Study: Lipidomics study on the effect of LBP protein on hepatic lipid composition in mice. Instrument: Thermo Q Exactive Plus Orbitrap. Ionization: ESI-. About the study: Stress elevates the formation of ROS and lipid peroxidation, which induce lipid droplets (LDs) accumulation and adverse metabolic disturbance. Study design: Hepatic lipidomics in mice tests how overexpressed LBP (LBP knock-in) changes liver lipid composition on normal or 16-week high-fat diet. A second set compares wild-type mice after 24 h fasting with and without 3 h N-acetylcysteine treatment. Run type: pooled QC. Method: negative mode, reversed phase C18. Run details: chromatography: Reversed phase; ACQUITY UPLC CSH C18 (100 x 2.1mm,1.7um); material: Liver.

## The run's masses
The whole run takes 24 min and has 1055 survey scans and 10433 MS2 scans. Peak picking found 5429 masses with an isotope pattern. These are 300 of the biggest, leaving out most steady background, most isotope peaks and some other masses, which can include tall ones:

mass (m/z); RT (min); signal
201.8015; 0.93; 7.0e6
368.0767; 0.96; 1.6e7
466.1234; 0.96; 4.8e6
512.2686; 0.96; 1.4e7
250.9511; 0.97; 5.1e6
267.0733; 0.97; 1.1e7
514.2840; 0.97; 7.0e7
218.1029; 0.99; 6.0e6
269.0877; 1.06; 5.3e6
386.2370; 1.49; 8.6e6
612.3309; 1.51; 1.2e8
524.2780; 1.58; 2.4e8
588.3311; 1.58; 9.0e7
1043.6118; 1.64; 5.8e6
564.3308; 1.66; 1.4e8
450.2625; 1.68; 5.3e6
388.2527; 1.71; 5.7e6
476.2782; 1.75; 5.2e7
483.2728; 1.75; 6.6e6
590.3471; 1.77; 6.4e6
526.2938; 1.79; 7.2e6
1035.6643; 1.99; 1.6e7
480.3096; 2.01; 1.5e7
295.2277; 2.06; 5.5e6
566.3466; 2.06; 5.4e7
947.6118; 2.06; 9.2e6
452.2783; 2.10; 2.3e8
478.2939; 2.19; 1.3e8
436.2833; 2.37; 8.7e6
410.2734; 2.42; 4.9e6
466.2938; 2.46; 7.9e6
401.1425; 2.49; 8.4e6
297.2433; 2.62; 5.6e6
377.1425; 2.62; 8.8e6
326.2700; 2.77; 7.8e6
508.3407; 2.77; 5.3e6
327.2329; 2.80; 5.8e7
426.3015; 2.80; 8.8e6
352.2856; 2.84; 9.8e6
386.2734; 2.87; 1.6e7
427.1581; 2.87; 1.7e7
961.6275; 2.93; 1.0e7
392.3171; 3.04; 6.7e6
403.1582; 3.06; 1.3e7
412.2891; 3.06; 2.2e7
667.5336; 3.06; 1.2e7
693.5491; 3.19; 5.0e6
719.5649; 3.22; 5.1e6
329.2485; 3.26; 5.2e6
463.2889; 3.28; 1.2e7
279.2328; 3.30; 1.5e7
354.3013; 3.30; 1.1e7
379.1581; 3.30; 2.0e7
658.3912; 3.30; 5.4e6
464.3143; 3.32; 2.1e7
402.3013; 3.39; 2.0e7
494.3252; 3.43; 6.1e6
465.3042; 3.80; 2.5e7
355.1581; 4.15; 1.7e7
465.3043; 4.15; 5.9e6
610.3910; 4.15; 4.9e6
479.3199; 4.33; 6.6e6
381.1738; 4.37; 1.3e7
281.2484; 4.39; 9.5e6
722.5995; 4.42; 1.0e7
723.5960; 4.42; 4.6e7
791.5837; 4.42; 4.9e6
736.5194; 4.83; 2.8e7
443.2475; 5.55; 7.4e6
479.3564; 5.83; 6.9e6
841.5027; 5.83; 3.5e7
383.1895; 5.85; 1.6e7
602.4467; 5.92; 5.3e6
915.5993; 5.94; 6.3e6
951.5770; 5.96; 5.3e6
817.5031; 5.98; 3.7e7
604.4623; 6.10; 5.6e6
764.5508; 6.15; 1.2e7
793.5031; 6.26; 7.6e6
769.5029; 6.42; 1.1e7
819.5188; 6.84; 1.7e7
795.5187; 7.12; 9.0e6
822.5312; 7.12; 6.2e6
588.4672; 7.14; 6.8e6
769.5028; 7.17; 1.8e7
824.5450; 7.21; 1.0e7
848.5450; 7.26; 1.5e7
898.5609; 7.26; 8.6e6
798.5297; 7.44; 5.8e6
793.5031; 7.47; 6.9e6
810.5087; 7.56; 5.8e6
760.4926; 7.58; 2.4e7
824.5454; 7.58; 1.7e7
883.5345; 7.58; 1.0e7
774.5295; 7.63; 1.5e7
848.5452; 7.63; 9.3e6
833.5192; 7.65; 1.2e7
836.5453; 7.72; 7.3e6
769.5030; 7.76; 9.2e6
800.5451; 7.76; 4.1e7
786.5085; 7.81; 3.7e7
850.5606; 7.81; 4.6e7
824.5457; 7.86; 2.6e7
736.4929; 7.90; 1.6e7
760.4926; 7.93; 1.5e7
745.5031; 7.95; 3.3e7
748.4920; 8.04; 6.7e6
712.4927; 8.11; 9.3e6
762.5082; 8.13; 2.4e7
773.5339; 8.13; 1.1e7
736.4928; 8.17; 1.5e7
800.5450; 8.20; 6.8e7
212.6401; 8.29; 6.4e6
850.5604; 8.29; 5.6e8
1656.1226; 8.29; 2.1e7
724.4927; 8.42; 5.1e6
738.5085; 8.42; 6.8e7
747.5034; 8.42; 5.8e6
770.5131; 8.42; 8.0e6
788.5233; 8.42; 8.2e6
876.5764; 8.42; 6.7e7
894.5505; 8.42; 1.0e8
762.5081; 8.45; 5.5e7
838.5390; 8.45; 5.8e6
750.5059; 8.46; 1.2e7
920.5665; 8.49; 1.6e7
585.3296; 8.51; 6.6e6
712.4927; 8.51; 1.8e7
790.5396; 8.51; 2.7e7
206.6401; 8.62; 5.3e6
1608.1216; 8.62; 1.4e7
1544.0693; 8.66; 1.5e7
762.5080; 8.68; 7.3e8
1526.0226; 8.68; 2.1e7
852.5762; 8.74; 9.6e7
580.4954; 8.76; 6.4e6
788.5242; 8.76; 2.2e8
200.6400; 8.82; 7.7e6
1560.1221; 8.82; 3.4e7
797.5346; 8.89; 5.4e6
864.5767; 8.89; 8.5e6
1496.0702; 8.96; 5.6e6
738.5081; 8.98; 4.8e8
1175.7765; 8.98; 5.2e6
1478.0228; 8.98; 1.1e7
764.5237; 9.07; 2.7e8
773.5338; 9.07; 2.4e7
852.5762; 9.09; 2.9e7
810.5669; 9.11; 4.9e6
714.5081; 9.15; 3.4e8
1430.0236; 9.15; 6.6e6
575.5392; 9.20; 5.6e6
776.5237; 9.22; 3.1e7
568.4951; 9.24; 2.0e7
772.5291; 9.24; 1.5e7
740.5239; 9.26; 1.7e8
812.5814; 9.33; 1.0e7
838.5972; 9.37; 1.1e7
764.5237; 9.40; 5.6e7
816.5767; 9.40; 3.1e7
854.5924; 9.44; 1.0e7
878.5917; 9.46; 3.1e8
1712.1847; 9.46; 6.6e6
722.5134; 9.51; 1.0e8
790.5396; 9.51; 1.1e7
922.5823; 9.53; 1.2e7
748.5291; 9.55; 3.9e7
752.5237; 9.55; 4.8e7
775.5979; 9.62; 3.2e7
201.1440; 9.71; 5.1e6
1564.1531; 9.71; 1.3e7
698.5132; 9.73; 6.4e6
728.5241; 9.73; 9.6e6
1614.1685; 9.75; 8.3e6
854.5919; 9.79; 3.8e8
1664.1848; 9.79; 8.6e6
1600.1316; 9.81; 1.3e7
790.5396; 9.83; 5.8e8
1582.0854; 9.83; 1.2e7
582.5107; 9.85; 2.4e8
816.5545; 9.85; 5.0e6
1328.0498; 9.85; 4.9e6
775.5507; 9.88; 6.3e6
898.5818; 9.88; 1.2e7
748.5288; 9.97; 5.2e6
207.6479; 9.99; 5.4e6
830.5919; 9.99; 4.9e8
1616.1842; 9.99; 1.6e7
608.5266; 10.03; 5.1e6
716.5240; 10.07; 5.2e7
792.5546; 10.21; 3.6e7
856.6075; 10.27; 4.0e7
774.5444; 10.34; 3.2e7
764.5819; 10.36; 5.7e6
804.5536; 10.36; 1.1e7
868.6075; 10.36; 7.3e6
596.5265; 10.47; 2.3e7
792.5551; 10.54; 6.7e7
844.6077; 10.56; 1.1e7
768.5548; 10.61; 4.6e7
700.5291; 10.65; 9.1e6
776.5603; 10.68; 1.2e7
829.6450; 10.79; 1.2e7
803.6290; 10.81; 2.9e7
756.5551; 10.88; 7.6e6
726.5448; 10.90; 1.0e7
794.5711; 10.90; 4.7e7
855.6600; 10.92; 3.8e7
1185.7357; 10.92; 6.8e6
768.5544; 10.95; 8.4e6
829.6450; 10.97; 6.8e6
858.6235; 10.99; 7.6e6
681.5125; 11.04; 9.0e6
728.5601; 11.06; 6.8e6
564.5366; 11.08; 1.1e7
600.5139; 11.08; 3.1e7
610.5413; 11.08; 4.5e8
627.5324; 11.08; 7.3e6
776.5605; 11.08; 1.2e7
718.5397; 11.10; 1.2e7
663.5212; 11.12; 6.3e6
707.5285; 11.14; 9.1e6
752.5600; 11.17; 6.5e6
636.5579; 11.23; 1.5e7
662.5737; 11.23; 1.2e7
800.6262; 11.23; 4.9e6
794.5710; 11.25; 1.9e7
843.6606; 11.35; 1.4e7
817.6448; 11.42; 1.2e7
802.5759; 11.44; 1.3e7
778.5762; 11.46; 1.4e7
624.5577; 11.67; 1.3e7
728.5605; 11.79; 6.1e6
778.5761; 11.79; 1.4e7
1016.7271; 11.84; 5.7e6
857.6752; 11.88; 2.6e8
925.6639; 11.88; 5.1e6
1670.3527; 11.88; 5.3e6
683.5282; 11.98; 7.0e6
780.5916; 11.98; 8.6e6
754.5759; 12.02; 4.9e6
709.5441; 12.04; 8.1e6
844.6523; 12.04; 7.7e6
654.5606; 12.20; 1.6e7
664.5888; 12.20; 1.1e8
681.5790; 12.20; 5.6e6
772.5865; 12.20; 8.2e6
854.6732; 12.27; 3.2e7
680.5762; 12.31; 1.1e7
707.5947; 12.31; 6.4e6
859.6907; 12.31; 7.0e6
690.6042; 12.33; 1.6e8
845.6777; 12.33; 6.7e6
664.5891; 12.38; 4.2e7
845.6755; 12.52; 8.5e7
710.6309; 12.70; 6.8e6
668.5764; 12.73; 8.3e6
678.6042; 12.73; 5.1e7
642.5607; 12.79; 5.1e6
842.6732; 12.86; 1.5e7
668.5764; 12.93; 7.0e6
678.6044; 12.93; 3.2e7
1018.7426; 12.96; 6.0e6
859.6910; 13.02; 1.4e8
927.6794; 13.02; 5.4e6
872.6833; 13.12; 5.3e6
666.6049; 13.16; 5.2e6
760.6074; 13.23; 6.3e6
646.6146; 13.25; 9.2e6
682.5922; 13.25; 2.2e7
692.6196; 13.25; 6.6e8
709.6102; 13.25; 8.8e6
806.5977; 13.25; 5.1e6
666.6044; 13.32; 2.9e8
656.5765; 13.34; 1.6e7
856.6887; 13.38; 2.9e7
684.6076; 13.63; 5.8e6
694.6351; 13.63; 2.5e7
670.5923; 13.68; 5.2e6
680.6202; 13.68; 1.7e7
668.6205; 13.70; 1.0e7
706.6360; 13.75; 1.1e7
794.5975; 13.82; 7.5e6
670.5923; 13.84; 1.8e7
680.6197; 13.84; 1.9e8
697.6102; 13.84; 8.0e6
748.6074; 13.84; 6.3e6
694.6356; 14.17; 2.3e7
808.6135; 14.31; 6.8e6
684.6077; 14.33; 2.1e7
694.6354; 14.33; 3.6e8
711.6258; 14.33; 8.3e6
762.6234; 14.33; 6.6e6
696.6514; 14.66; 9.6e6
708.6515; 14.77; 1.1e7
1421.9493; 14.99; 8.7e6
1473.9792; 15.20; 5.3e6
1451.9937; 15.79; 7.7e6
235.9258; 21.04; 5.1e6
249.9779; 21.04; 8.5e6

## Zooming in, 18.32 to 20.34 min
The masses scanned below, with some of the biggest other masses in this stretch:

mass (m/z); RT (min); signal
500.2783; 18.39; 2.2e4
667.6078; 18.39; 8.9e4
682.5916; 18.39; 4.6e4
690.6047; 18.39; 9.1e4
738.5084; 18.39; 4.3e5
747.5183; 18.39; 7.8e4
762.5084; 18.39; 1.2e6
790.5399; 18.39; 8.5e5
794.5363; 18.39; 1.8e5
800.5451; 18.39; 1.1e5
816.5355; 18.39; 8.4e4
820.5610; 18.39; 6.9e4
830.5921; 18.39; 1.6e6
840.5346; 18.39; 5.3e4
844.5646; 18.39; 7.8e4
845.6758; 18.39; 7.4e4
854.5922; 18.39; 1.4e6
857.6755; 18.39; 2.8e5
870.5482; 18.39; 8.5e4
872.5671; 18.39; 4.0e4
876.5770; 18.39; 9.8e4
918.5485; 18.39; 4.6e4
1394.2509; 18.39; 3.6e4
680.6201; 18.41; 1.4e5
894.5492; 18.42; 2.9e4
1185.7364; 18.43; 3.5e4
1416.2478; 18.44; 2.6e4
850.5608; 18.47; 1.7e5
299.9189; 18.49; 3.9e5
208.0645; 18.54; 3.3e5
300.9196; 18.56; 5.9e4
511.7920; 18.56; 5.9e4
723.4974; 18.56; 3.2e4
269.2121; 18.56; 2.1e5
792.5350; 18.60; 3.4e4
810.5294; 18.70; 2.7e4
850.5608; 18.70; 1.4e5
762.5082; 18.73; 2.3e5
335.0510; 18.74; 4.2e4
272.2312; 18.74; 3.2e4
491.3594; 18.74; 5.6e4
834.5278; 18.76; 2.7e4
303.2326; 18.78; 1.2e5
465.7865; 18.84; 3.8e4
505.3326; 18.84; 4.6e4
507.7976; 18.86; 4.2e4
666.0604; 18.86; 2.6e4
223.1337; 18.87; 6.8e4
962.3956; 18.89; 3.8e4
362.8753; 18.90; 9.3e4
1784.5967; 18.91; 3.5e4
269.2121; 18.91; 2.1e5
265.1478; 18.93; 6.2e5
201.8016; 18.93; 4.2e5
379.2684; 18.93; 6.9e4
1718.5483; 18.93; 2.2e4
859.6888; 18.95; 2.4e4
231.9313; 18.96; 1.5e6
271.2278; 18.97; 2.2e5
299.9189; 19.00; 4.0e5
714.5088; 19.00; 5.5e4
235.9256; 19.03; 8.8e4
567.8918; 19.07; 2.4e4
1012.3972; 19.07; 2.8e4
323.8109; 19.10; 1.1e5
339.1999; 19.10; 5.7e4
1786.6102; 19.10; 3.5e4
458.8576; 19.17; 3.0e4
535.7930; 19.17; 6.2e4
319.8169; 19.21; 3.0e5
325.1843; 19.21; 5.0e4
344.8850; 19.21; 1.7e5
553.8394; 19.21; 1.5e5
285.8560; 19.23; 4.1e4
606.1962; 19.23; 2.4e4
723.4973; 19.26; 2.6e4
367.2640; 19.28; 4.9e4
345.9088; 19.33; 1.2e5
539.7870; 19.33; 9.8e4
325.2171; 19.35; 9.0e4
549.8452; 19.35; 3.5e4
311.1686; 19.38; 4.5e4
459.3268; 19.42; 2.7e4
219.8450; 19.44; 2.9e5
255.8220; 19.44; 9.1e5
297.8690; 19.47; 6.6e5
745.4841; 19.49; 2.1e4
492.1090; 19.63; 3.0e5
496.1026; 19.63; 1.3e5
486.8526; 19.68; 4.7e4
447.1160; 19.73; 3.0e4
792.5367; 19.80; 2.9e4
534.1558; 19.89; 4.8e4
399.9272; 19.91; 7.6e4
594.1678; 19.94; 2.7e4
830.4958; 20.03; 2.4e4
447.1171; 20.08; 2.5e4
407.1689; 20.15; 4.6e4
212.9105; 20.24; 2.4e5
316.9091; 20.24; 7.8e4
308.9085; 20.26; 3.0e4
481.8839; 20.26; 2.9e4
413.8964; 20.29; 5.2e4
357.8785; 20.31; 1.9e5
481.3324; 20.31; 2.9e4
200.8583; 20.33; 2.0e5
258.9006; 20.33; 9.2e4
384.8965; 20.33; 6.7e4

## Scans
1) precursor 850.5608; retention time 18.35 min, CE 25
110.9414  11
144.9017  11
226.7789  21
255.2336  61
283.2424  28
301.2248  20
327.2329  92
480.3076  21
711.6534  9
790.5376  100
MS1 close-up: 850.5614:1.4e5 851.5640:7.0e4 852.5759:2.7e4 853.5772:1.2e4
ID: Lipid: PC 16:0_22:6 (C46H80NO8P, [M+HCOO]-). Double-bond positions are not determined.
Annotated peaks: m/z 255.2336 C16H31O2- | m/z 283.2424 C21H31- | m/z 327.2329 C22H31O2- | m/z 480.3076 C27H44O7-• | m/z 790.5376 C45H77NO8P- loss of C2H4O2

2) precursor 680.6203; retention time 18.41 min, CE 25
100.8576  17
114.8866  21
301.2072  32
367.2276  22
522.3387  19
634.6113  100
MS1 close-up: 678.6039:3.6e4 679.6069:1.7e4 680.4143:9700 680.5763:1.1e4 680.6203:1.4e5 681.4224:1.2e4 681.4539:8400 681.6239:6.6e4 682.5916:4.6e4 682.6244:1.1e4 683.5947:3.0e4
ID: Ion formula probably C42H82NO5-.

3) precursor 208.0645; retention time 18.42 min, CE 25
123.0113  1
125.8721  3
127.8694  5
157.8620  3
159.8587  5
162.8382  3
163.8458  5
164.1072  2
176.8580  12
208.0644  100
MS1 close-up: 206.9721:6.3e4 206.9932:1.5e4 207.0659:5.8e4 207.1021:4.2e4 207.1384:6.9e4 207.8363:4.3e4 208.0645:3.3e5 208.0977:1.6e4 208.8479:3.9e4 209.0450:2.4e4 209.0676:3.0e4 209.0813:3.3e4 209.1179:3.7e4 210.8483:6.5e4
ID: Likely inorganic or metal-containing ion. Confidence 0.80.

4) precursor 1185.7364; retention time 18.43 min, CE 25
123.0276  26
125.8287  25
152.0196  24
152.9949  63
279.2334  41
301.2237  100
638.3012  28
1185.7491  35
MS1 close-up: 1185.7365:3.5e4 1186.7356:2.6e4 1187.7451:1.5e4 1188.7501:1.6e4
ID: Ion formula probably C63H111O16P2-. This scan alone may not settle the call.

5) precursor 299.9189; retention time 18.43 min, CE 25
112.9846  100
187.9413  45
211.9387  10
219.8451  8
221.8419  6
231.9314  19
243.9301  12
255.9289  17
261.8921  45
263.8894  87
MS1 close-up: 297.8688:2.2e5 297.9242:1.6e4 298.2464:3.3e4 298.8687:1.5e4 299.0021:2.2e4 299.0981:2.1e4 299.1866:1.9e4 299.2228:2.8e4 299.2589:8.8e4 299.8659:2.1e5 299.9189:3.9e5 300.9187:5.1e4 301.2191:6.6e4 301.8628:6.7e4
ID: Likely inorganic or metal-containing ion. Confidence 0.80.

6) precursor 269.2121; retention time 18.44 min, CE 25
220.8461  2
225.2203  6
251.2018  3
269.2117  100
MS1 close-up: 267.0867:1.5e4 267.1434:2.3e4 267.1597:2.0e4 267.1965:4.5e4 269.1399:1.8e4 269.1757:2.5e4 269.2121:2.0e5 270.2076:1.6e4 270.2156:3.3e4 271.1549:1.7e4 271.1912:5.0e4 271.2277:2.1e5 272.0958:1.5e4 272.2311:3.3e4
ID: Ion formula probably C16H29O3-.

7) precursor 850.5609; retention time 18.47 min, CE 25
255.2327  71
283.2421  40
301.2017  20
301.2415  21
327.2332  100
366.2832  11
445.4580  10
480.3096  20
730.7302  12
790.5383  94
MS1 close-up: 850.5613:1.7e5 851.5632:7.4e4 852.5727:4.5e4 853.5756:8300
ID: [M+HCOO]- of PC 16:0_22:6, C46H80NO8P (rule-based lipid annotation).
Annotated peaks: m/z 255.2327 C16H31O2- | m/z 283.2421 C21H31- | m/z 301.2017 C16H29O5- | m/z 301.2415 C20H31NO-• | m/z 327.2332 C22H31O2- | m/z 480.3096 C23H47NO7P- | m/z 790.5383 C45H77NO8P- loss of C2H4O2

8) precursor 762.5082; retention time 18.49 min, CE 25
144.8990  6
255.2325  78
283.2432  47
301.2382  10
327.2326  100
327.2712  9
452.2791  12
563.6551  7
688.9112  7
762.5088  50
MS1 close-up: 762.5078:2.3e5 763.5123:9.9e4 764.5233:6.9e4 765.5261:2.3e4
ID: Likely formula C43H74NO8P ([M-H]-, ion C43H73NO8P-). Confidence 0.97. Class: Glycerophospholipids.
Annotated peaks: m/z 255.2325 C16H31O2- | m/z 283.2432 C21H31- | m/z 301.2382 C17H33O4- | m/z 327.2326 C22H31O2- | m/z 762.5088 precursor

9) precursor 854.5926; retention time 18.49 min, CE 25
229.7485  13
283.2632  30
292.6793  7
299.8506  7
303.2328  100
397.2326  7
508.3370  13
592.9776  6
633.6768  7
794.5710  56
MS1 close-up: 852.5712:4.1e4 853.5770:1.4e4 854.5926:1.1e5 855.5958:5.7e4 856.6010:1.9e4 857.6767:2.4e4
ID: PC 18:0_20:4, C46H84NO8P, [M+HCOO]-; phosphatidylcholine by its class-specific fragments.
Annotated peaks: m/z 283.2632 C18H35O2- | m/z 303.2328 C20H31O2- | m/z 794.5710 C45H81NO8P- loss of C2H4O2

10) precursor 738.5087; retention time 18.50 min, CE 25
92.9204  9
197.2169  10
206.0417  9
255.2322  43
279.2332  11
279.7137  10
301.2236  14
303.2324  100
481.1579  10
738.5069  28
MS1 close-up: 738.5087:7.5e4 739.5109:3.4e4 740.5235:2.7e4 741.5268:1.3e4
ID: Likely formula C41H74NO8P ([M-H]-, ion C41H73NO8P-). Confidence 0.96. Class: Glycerophospholipids.
Annotated peaks: m/z 255.2322 C16H31O2- | m/z 279.2332 C18H31O2- | m/z 303.2324 C20H31O2- | m/z 738.5069 precursor

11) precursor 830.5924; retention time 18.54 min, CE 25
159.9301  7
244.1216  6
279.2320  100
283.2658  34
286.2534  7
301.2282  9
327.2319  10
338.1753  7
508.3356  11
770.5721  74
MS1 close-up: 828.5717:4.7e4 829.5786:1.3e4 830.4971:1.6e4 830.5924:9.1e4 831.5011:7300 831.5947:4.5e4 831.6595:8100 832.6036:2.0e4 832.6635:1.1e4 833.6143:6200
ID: Likely formula C44H84NO8P ([M+HCOO]-, ion C45H85NO10P-). Confidence 0.97. Class: Glycerophospholipids.
Annotated peaks: m/z 279.2320 C18H31O2- | m/z 286.2534 C20H32N- | m/z 327.2319 C22H31O2- | m/z 338.1753 C21H24NO3- | m/z 770.5721 C43H81NO8P- loss of C2H4O2

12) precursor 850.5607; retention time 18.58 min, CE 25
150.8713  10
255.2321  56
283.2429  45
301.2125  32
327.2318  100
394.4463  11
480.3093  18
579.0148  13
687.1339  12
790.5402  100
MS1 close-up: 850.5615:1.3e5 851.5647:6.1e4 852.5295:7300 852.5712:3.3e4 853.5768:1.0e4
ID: Level 3: PC 16:0_22:6 | C46H80NO8P | [M+HCOO]-.
Annotated peaks: m/z 255.2321 C16H31O2- | m/z 283.2429 C21H31- | m/z 327.2318 C22H31O2- | m/z 480.3093 C23H47NO7P- | m/z 790.5402 C45H77NO8P- loss of C2H4O2

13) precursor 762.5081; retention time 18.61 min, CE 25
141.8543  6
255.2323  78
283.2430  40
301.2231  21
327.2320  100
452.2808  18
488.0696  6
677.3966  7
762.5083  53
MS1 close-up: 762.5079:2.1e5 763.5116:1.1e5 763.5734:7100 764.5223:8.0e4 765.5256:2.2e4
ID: Likely formula C43H74NO8P ([M-H]-, ion C43H73NO8P-). Confidence 0.99. Class: Glycerophospholipids.
Annotated peaks: m/z 255.2323 C16H31O2- | m/z 283.2430 C21H31- | m/z 327.2320 C22H31O2- | m/z 452.2808 C28H38NO4- | m/z 762.5083 precursor

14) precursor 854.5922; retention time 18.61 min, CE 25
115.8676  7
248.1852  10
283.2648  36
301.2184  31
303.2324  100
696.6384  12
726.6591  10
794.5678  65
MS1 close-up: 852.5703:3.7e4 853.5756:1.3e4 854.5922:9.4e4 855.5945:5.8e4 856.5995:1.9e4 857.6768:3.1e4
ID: Lipid: PC 18:0_20:4 (C46H84NO8P, [M+HCOO]-). Double-bond positions are not determined.
Annotated peaks: m/z 283.2648 C18H35O2- | m/z 303.2324 C20H31O2- | m/z 794.5678 C45H81NO8P- loss of C2H4O2

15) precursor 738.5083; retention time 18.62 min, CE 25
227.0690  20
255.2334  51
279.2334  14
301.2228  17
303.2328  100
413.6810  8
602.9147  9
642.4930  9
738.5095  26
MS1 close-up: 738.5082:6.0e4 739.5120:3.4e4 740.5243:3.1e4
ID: Likely formula C41H74NO8P ([M-H]-, ion C41H73NO8P-). Confidence 0.95. Class: Glycerophospholipids.
Annotated peaks: m/z 227.0690 C7H16O6P- | m/z 255.2334 C16H31O2- | m/z 279.2334 C18H31O2- | m/z 303.2328 C20H31O2- | m/z 738.5095 precursor

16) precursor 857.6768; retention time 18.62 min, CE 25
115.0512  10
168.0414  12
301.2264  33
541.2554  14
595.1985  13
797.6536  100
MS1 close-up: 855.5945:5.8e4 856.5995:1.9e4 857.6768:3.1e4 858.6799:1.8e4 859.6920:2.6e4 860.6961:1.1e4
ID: Lipid SM 42:2;O2 (C47H93N2O6P, [M+HCOO]-); chains and positions are not fixed. Confidence 0.98.
Annotated peaks: m/z 115.0512 C4H7N2O2- | m/z 797.6536 C46H90N2O6P- loss of C2H4O2

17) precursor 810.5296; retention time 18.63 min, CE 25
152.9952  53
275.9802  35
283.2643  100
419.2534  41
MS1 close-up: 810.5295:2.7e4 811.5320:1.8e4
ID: The ion is C44H77NO10P-. Confidence 0.98. Class: Glycerophospholipids.
Annotated peaks: m/z 152.9952 C3H6O5P- | m/z 283.2643 C18H35O2-

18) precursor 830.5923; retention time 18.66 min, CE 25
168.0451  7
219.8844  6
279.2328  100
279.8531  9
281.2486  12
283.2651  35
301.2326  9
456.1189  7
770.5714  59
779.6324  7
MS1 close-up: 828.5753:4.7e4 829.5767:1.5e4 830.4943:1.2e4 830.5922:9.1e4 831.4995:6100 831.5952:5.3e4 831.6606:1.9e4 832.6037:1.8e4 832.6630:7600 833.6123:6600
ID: Lipid: PC 36:2 (C44H84NO8P, [M+HCOO]-).
Annotated peaks: m/z 168.0451 C11H6NO- | m/z 279.2328 C18H31O2- | m/z 281.2486 C18H33O2- | m/z 770.5714 C43H81NO8P- loss of C2H4O2

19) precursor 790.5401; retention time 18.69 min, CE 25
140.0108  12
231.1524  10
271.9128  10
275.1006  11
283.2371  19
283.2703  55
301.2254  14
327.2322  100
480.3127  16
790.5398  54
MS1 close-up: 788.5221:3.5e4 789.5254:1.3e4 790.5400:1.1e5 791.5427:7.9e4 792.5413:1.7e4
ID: Likely formula C45H78NO8P ([M-H]-, ion C45H77NO8P-). Confidence 0.96.
Annotated peaks: m/z 140.0108 C2H7NO4P- | m/z 327.2322 C22H31O2- | m/z 480.3127 C30H42NO4- | m/z 790.5398 precursor

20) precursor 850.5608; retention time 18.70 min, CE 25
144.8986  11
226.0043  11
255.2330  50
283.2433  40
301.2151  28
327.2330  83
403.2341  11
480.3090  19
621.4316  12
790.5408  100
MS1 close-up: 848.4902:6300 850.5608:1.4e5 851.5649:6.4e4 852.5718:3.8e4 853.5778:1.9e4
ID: Level 3: PC 16:0_22:6 | C46H80NO8P | [M+HCOO]-.
Annotated peaks: m/z 226.0043 C9H7O5P-• | m/z 255.2330 C16H31O2- | m/z 283.2433 C21H31- | m/z 327.2330 C22H31O2- | m/z 480.3090 C23H47NO7P- | m/z 790.5408 C45H77NO8P- loss of C2H4O2

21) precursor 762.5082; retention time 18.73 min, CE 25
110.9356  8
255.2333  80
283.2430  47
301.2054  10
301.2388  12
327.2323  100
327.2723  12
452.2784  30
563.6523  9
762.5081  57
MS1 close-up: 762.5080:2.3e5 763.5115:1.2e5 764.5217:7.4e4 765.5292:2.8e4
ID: Likely formula C43H74NO8P ([M-H]-, ion C43H73NO8P-). Confidence 0.98. Class: Glycerophospholipids.
Annotated peaks: m/z 255.2333 C16H31O2- | m/z 283.2430 C21H31- | m/z 301.2054 C19H27NO2-• | m/z 301.2388 C17H33O4- | m/z 327.2323 C22H31O2- | m/z 452.2784 C21H43NO7P- | m/z 762.5081 precursor

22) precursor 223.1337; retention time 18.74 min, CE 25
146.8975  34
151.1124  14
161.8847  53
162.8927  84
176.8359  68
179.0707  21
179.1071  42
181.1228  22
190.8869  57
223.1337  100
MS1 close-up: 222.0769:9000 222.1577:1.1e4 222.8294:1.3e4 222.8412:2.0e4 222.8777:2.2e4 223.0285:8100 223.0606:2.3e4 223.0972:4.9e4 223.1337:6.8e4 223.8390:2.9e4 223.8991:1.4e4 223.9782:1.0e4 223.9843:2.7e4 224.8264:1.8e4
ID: Not annotated. The spectrum may be mixed.

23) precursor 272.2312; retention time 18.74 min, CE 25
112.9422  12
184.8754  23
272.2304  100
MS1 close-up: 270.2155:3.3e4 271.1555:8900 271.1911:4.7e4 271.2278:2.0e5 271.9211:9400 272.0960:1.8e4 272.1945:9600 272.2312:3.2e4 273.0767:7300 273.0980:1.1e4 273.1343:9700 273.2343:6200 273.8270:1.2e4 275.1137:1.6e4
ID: The ion is C16H31O3-. The selected precursor is its M+1 isotope peak. The spectrum may be mixed.

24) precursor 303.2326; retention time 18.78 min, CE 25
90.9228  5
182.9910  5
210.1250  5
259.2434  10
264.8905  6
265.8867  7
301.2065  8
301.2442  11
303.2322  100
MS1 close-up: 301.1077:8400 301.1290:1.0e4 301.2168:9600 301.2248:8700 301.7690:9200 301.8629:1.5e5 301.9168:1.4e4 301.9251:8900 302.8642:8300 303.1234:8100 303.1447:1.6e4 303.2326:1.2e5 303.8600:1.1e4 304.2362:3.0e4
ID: Ion formula probably C20H31O2-. This scan alone may not settle the call.

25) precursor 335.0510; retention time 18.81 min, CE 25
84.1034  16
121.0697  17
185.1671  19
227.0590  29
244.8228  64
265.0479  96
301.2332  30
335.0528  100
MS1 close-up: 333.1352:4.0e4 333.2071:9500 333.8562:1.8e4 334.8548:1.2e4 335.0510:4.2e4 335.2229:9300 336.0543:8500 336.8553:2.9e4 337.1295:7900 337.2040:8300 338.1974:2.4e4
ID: Ion formula probably C15H9F6O2-. This scan alone may not settle the call.

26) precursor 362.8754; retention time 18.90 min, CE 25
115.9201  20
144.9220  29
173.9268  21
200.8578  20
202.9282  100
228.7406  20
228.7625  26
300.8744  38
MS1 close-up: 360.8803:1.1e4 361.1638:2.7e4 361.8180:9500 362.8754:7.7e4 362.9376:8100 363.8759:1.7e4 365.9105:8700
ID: Likely inorganic or metal-containing ion. Confidence 0.80.

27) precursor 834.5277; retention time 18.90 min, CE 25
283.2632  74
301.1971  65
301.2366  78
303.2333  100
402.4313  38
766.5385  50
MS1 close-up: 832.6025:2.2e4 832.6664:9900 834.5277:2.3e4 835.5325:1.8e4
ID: Ion formula probably C46H77NO10P-. Confidence 0.88. Class: Glycerophospholipids. This scan alone may not settle the call.
Annotated peaks: m/z 283.2632 C18H35O2- | m/z 303.2333 C20H31O2-

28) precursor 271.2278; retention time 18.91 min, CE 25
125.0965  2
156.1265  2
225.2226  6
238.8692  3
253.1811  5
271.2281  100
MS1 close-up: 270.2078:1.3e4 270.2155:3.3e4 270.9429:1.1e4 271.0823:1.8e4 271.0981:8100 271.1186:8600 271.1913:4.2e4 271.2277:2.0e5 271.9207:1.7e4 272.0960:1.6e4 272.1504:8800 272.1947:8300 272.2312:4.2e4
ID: The ion is C16H31O3-.

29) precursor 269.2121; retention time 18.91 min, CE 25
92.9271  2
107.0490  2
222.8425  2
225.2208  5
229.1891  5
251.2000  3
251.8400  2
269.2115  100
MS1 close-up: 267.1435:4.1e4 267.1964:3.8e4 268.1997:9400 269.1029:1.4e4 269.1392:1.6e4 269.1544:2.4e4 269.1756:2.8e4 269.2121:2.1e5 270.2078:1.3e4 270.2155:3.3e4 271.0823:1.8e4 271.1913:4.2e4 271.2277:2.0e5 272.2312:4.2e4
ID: The ion is C16H29O3-. This scan alone may not settle the call.

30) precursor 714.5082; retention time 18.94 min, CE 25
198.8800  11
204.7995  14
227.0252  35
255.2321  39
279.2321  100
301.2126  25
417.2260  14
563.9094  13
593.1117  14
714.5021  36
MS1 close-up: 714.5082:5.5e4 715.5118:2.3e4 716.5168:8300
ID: Likely formula C39H74NO8P ([M-H]-, ion C39H73NO8P-). This scan alone may not settle the call. Confidence 0.90.
Annotated peaks: m/z 255.2321 C16H31O2- | m/z 279.2321 C18H31O2- | m/z 714.5021 precursor

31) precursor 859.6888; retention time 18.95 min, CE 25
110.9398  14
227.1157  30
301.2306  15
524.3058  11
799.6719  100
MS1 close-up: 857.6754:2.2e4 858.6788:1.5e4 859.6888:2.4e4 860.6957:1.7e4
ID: The ion is C48H96N2O8P-. This scan alone may not settle the call.

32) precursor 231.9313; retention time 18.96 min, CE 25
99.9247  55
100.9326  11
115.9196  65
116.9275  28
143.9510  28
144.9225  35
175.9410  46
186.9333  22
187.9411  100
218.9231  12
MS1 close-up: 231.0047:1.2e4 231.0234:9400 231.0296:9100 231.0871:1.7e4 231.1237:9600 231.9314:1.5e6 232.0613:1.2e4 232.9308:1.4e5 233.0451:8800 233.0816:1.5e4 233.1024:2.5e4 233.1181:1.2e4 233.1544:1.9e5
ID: Likely inorganic or metal-containing ion. Confidence 0.80.

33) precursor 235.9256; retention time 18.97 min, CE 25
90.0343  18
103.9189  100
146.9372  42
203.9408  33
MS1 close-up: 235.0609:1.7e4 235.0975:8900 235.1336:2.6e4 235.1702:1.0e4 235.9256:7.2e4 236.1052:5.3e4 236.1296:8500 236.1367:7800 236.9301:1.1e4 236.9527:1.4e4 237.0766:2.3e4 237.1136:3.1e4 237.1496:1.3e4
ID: Likely inorganic or metal-containing ion. Confidence 0.65. The spectrum may be mixed.

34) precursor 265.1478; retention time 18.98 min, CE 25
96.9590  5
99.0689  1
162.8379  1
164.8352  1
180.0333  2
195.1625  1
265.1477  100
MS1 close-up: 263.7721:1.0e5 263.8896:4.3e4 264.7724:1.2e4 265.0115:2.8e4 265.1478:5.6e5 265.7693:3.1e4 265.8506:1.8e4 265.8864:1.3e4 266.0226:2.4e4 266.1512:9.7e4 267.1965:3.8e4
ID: Ion formula probably C12H25O4S-. This scan alone may not settle the call.

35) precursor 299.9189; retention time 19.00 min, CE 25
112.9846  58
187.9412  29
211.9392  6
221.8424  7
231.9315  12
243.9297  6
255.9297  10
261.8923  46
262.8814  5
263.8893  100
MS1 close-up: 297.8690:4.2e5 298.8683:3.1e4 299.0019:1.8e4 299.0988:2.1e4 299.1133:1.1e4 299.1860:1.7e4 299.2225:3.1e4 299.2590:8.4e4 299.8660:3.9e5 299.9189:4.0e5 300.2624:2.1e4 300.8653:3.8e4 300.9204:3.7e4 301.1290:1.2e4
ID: Likely inorganic or metal-containing ion. Confidence 0.80. The spectrum may be mixed.

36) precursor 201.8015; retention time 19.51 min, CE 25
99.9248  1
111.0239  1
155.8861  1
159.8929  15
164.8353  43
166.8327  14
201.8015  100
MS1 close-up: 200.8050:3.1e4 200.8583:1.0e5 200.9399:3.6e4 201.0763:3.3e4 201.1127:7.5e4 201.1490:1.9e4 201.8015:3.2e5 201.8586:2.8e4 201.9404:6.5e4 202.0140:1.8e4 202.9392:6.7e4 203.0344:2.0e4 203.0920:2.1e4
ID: Likely inorganic or metal-containing ion. Confidence 0.80.

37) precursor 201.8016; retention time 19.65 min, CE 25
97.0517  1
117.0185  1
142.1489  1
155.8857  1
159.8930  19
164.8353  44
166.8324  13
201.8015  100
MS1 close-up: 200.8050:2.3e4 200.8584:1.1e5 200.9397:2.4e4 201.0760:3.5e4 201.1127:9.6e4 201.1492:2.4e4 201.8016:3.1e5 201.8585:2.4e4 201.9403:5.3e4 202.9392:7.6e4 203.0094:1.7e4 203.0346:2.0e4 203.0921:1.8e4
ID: Likely inorganic or metal-containing ion. Confidence 0.80.

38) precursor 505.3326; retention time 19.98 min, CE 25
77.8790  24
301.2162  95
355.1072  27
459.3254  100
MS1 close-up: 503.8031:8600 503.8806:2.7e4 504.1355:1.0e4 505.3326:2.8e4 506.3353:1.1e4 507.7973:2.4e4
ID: The ion is C33H45O4-. Confidence 0.97. Class: Prenol lipids.
Annotated peaks: m/z 301.2162 C20H29O2- | m/z 459.3254 C32H43O2- loss of CH2O2

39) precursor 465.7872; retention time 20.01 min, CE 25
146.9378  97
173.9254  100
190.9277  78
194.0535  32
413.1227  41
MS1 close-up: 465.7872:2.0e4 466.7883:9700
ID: Likely inorganic or metal-containing ion. Confidence 0.65.

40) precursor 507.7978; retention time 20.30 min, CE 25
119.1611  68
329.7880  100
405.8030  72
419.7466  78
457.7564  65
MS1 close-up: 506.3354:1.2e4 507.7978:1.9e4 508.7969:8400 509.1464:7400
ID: Likely inorganic or metal-containing ion. Confidence 0.65.

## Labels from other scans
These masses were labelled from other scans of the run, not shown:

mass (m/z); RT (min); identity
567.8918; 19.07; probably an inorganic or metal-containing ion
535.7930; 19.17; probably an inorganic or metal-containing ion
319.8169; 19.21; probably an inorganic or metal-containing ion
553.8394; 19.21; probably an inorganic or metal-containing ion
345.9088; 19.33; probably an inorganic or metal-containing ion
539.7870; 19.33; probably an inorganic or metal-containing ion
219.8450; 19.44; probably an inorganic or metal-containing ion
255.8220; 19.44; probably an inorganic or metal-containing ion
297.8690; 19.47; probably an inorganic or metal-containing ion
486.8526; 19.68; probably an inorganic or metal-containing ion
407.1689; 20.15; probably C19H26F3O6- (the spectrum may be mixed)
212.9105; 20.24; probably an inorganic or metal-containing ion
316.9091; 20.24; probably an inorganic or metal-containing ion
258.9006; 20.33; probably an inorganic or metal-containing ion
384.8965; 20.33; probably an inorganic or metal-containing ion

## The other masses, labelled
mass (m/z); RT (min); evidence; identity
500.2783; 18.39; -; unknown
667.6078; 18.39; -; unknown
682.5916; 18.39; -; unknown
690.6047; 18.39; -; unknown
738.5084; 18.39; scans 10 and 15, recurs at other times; probably C41H74NO8P [M-H]- (perhaps background, or a peak's tail)
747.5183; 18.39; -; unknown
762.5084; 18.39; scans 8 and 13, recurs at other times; probably C43H74NO8P [M-H]- (perhaps background, or a peak's tail)
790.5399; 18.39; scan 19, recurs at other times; probably C45H78NO8P [M-H]- (perhaps background, or a peak's tail)
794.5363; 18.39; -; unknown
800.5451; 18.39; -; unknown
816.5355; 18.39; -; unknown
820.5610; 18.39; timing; probably [M+Cl]- of the molecule that gives 830.5921 (PC 36:2)
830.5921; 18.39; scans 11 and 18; PC 36:2, C44H84NO8P [M+HCOO]-
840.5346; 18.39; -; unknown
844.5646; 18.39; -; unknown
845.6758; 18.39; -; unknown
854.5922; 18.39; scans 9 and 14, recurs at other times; PC 18:0_20:4, C46H84NO8P [M+HCOO]- (perhaps background, or a peak's tail)
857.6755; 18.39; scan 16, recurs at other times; SM 42:2;O2, C47H93N2O6P [M+HCOO]- (perhaps background, or a peak's tail)
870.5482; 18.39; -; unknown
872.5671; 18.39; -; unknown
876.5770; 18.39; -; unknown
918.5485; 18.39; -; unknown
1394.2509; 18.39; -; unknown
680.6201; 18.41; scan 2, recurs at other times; tentatively C42H82NO5- (perhaps background, or a peak's tail)
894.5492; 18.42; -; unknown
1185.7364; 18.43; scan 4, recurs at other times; tentatively C63H111O16P2- (perhaps background, or a peak's tail)
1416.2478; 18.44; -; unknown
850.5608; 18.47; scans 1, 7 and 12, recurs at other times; PC 16:0_22:6, C46H80NO8P [M+HCOO]- (perhaps background, or a peak's tail)
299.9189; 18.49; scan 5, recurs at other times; probably an inorganic or metal-containing ion (perhaps background, or a peak's tail)
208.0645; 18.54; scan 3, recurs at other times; probably an inorganic or metal-containing ion (perhaps background, or a peak's tail)
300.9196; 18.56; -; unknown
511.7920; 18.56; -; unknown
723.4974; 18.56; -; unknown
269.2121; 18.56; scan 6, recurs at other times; tentatively C16H29O3- (perhaps background, or a peak's tail)
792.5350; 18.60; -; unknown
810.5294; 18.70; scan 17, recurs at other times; C44H77NO10P- (perhaps background, or a peak's tail)
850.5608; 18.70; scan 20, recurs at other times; PC 16:0_22:6, C46H80NO8P [M+HCOO]- (perhaps background, or a peak's tail)
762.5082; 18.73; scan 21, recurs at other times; probably C43H74NO8P [M-H]- (perhaps background, or a peak's tail)
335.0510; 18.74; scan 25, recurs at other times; tentatively C15H9F6O2- (perhaps background, or a peak's tail)
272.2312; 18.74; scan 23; perhaps an isotope peak of C16H31O3-
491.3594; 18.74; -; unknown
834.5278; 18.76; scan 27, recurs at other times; tentatively C46H77NO10P- (perhaps background, or a peak's tail)
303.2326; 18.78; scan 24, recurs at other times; tentatively C20H31O2- (perhaps background, or a peak's tail)
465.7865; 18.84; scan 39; probably an inorganic or metal-containing ion
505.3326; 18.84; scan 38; C33H45O4-
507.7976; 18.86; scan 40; probably an inorganic or metal-containing ion
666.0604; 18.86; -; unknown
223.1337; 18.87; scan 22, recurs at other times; unknown (perhaps background, or a peak's tail)
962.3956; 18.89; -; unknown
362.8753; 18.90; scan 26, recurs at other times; probably an inorganic or metal-containing ion (perhaps background, or a peak's tail)
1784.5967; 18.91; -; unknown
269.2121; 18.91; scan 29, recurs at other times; probably C16H29O3- (perhaps background, or a peak's tail)
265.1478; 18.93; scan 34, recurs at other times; tentatively C12H25O4S- (perhaps background, or a peak's tail)
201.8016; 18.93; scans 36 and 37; probably an inorganic or metal-containing ion
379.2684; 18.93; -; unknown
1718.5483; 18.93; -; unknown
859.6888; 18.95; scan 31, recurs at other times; probably C48H96N2O8P- (perhaps background, or a peak's tail)
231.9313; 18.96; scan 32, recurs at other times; probably an inorganic or metal-containing ion (perhaps background, or a peak's tail)
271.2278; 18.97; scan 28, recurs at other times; probably C16H31O3- (perhaps background, or a peak's tail)
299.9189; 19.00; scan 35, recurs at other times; probably an inorganic or metal-containing ion (perhaps background, or a peak's tail)
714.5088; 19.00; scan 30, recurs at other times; probably C39H74NO8P [M-H]- (perhaps background, or a peak's tail)
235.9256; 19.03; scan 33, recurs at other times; probably an inorganic or metal-containing ion (perhaps background, or a peak's tail)
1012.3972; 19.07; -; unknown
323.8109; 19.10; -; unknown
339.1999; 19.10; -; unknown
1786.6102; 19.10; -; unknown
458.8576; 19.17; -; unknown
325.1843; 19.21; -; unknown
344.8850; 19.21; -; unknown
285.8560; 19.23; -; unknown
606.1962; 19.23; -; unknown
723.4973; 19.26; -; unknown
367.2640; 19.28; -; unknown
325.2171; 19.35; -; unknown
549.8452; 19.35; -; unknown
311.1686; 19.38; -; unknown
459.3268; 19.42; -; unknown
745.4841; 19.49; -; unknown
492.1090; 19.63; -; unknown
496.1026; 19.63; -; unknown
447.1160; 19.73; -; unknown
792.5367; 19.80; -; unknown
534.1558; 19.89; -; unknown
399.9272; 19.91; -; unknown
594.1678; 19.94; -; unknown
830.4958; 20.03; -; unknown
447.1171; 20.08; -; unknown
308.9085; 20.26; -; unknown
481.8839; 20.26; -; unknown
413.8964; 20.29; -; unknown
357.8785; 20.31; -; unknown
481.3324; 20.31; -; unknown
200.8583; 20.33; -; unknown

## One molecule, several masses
- At 18.39 min, 2 masses probably come from one molecule, PC 36:2 (C44H84NO8P): 830.5921 [M+HCOO]- and 820.5610 [M+Cl]-.